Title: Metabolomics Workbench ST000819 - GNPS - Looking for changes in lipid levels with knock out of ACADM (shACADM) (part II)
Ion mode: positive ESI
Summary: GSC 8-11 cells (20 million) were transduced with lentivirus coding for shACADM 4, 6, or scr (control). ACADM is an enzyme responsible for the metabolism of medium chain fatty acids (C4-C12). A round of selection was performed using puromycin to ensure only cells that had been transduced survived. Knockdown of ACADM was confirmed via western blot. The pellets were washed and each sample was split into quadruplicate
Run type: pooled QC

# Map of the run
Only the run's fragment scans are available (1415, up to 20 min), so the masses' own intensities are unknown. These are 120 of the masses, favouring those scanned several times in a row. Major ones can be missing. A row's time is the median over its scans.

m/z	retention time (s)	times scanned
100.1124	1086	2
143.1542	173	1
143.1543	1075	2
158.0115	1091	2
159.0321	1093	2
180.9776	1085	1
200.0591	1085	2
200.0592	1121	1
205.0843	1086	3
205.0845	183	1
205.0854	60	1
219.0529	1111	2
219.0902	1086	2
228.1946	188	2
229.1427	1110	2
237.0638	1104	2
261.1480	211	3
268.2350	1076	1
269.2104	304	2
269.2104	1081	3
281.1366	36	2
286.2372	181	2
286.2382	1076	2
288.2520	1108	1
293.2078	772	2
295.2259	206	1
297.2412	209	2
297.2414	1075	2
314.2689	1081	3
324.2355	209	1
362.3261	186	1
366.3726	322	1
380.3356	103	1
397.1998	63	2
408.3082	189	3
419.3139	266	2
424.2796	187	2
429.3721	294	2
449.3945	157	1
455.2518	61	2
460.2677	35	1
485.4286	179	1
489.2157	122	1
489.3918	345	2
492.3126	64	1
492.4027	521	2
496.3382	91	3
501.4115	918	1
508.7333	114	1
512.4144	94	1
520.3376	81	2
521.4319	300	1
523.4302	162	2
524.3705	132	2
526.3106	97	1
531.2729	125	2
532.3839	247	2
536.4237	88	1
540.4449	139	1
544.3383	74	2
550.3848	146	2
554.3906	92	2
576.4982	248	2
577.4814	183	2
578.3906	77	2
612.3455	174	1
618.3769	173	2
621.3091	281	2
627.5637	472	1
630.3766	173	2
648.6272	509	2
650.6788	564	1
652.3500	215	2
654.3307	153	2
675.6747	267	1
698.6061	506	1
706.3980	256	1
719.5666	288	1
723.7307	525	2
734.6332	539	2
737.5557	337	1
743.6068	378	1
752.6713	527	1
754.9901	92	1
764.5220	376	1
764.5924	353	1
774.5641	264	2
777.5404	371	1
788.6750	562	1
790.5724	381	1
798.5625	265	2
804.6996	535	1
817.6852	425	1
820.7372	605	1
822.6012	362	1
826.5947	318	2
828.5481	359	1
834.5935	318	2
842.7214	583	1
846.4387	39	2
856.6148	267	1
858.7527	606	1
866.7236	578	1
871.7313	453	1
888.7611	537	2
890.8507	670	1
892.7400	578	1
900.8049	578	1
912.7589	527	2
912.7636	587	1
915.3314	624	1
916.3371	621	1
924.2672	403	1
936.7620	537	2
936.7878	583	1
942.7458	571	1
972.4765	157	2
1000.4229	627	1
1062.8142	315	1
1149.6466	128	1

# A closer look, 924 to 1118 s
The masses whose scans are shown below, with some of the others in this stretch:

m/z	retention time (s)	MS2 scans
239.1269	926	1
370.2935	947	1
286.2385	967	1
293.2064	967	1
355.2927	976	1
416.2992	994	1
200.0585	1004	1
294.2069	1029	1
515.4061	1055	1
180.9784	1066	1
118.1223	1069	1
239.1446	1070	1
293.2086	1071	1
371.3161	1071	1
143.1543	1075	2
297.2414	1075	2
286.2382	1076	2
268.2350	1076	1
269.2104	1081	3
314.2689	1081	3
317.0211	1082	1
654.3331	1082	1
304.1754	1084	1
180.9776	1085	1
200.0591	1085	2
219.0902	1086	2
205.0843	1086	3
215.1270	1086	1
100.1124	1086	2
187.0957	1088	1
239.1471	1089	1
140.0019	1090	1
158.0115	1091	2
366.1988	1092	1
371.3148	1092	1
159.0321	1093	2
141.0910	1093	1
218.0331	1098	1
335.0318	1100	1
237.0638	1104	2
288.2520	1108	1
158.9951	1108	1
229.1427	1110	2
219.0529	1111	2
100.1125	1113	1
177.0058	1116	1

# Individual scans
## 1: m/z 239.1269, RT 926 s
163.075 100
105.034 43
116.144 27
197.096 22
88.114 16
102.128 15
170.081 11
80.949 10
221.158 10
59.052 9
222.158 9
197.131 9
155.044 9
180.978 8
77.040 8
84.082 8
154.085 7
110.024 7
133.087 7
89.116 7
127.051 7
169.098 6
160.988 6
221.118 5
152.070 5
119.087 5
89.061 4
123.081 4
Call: Best ion formula, uncertain: C13H19O4+. Likely class: Benzene and substituted derivatives.
Ranked candidates for C13H18O4 [M+H]+:
- 1-(2-hydroxypropoxy)propan-2-yl benzoate, CC(O)COCC(C)OC(=O)c1ccccc1 20%
- 1-(1-hydroxypropan-2-yloxy)propan-2-yl benzoate, CC(CO)OCC(C)OC(=O)c1ccccc1 12%
- other 68%
Annotated peaks:
- 89.061 C4H9O2+ (C9H10O2 lost)
- 105.034 C7H5O+ (C6H14O3 lost)
- 119.087 C9H11+ (C4H8O4 lost)
- 133.087 C6H13O3+ (C7H6O lost)
- 163.075 C10H11O2+ (C3H8O2 lost)
- 221.118 C13H17O3+ (H2O lost)

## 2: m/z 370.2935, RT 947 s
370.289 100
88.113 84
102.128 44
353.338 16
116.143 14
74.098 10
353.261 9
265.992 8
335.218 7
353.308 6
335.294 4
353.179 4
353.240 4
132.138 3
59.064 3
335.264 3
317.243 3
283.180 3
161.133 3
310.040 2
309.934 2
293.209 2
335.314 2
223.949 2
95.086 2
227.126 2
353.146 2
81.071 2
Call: By mass alone: 116.143 C7H18N+, 102.128 C6H16N+.

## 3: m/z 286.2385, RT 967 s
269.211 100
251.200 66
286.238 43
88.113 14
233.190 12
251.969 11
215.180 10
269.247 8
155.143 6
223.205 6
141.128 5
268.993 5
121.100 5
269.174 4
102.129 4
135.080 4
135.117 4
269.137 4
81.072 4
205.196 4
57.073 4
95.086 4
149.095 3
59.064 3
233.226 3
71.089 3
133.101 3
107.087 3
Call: Best ion formula, uncertain: C16H32NO3+.
Annotated peaks:
- 88.113 C5H14N+ (C11H18O3 lost)
- 135.080 C9H11O+
- 135.117 C10H15+
- 141.128 C9H17O+ (C7H15NO2 lost)
- 155.143 C10H19O+ (C6H13NO2 lost)
- 215.180 C16H23+
- 223.205 C15H27O+ (CH5NO2 lost)
- 233.190 C16H25O+ (2 H2O + NH3 lost)
- 251.200 C16H27O2+ (H2O + NH3 lost)
- 269.211 C16H29O3+ (NH3 lost)
- 286.238 precursor

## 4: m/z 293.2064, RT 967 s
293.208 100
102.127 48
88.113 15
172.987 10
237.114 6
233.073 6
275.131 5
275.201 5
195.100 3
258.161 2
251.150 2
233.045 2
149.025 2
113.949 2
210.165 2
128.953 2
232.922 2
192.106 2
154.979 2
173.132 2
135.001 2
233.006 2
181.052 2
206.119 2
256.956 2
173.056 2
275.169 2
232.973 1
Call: Tentative formulas, best first: C13H29N2O5+, score 0.11. By mass alone: 102.127 C6H16N+, 88.113 C5H14N+.

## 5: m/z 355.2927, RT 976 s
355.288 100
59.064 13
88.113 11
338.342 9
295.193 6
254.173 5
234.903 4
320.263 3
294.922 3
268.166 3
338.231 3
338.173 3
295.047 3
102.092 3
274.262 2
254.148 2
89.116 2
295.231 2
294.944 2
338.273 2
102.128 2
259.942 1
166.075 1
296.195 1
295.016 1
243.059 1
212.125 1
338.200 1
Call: By mass alone: 102.128 C6H16N+, 102.092 C5H12NO+, 88.113 C5H14N+.

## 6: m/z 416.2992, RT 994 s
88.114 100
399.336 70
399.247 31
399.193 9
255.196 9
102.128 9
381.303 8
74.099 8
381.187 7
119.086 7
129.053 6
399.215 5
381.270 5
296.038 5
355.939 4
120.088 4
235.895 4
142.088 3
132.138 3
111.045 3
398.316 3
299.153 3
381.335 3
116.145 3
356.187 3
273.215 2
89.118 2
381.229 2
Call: By mass alone: 119.086 C9H11+, 102.128 C6H16N+.

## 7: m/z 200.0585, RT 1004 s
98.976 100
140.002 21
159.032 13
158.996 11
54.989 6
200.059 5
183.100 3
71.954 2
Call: Reads as calcium adduct ion (CaC7H14NO3+).

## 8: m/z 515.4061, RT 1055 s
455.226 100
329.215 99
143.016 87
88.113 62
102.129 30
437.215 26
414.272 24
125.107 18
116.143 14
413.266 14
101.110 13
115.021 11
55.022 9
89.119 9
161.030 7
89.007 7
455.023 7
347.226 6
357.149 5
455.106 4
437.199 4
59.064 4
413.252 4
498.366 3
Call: By mass alone: 125.107 C7H13N2+, 116.143 C7H18N+, 102.129 C6H16N+.

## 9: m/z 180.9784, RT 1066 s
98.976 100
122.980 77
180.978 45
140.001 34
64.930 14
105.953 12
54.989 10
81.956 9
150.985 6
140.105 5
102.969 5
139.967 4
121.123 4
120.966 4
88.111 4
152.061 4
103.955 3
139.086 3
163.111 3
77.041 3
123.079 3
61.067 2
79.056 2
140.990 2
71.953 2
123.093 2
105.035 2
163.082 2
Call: Reads as inorganic or metal-containing ion.

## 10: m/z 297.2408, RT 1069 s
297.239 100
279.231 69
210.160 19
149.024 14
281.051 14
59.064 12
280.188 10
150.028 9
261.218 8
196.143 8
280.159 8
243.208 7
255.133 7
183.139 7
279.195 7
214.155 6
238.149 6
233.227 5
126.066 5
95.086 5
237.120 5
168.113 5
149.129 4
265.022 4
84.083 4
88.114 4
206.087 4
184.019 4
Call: Tentative formulas, best first: C18H33O3+, score 0.91. Top candidate: [M+H]+ of C18H32O3. Under C18H33O3+: fragments: 279.231 C18H31O2+, 233.227 C17H29+, 95.086 C7H11+. Losses from the precursor: H2O to 279.231.

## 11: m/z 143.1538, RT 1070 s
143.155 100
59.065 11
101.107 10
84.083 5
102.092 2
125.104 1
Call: C8H19N2+; most likely C8H18N2 as [M+H]+. No structure assigned.

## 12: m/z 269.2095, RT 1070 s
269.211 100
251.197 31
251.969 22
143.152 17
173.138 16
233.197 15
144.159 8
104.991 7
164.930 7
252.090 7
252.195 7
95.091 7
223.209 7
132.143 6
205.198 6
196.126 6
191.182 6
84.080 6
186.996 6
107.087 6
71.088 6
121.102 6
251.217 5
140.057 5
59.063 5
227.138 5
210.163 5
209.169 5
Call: No annotation.

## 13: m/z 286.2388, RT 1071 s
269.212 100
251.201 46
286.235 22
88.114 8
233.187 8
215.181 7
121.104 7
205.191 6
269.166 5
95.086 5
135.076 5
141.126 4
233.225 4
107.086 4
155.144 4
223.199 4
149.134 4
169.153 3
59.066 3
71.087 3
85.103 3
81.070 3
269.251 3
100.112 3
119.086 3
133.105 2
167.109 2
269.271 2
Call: C16H32NO3+; most likely C16H28O3 as [M+NH4]+. No structure assigned. A better scan would help confirm this.
Annotated peaks:
- 95.086 C7H11+ (C9H21NO3 lost)
- 251.201 C16H27O2+ (H2O + NH3 lost)
- 269.212 C16H29O3+ (NH3 lost)
- 286.235 precursor

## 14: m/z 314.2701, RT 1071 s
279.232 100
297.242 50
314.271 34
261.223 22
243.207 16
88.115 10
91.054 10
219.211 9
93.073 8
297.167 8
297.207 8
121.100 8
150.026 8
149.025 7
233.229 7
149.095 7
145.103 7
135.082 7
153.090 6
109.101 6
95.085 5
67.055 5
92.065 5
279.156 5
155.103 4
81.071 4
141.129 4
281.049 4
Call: Tentative formulas, best first: C18H36NO3+, score 0.56. Top candidate: [M+H]+ of C18H35NO3. Under C18H36NO3+: fragment formulas: 297.242 C18H33O3+, 279.232 C18H31O2+, 219.211 C16H27+, 109.101 C8H13+, 95.085 C7H11+, 91.054 C7H7+, 67.055 C5H7+.

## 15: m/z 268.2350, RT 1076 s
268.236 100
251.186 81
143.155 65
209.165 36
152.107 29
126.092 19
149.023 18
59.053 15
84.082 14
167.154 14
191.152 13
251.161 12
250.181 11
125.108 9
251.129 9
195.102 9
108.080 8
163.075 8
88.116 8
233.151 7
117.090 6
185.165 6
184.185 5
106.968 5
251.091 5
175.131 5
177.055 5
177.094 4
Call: By mass alone: 143.155 C8H19N2+.

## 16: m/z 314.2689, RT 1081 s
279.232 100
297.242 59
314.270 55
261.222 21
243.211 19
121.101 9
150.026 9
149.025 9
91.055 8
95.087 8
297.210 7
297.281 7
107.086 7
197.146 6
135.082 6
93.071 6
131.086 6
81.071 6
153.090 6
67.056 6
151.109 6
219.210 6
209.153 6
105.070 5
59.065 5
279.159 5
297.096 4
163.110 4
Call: C18H36NO3+; most likely C18H32O3 as [M+NH4]+. No structure assigned.
Annotated peaks:
- 81.071 C6H9+
- 91.055 C7H7+
- 105.070 C8H9+
- 107.086 C8H11+
- 121.101 C9H13+
- 131.086 C10H11+
- 219.210 C16H27+
- 243.211 C18H27+
- 261.222 C18H29O+ (2 H2O + NH3 lost)
- 279.232 C18H31O2+ (H2O + NH3 lost)
- 297.242 C18H33O3+ (NH3 lost)
- 314.270 precursor

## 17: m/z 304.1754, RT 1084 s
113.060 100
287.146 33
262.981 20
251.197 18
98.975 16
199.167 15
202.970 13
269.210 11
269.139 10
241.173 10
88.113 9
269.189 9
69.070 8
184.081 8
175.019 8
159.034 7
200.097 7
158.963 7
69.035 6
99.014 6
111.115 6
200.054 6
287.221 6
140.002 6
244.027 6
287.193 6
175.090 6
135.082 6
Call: Losses from the precursor: H2O + NH3 to 269.139. By mass alone: 69.070 C5H9+.

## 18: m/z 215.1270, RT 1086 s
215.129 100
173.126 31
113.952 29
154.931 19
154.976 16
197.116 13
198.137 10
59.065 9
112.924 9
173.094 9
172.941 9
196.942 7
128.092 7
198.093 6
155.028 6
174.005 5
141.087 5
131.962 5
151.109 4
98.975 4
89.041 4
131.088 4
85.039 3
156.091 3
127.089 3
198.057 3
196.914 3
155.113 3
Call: No confident match or formula.

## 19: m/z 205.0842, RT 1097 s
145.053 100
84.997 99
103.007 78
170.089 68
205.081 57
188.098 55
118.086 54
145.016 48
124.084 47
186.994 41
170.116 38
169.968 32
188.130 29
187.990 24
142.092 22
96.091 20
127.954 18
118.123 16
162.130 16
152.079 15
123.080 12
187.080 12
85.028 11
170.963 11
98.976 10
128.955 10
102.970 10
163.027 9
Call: Best ion formula, uncertain: C12H13O3+. This spectrum alone may not be enough to confirm it. Much of the strong signal is not assigned to this ion.

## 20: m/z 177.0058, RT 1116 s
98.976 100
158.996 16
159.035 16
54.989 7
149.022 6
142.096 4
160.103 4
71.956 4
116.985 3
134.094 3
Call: Reads as metal adduct ion.

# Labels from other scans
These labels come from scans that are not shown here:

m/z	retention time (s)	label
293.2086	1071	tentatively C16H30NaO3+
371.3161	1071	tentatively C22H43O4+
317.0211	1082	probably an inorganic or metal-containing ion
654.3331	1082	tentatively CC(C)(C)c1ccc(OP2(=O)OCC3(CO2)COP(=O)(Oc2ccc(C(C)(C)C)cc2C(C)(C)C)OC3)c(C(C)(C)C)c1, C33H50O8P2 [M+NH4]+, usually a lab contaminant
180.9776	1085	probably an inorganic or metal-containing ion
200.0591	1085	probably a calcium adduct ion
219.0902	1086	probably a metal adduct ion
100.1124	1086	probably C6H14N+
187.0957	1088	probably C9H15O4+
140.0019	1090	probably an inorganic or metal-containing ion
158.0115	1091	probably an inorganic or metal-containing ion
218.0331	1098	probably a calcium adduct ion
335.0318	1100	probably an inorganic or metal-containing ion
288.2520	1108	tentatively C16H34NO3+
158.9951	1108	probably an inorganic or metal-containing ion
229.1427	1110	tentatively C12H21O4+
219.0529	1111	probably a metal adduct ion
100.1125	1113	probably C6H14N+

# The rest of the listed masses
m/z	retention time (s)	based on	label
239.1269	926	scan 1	tentatively C13H19O4+
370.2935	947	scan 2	no label
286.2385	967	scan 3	tentatively C16H32NO3+
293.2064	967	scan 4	no label
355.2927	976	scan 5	no label
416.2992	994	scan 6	no label
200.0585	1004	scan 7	probably a calcium adduct ion
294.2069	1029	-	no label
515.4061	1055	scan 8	no label
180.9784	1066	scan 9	probably an inorganic or metal-containing ion
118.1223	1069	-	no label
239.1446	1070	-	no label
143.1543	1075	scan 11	probably C8H18N2 [M+H]+
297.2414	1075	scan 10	no label
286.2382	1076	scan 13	probably C16H28O3 [M+NH4]+
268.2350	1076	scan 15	no label
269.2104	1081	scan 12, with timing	probably [M+H]+ of the molecule that gives 286.2382 (C16H28O3)
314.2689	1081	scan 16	probably C18H32O3 [M+NH4]+
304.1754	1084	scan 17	no label
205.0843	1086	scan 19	tentatively C12H13O3+ (the spectrum may be mixed)
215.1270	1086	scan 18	no label
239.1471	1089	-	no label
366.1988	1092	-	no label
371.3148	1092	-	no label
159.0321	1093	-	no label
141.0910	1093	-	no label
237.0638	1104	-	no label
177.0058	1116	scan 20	probably a metal adduct ion

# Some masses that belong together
- At 1076 s, 2 masses probably come from one molecule, C16H28O3: 286.2382 [M+NH4]+ and 269.2104 [M+H]+.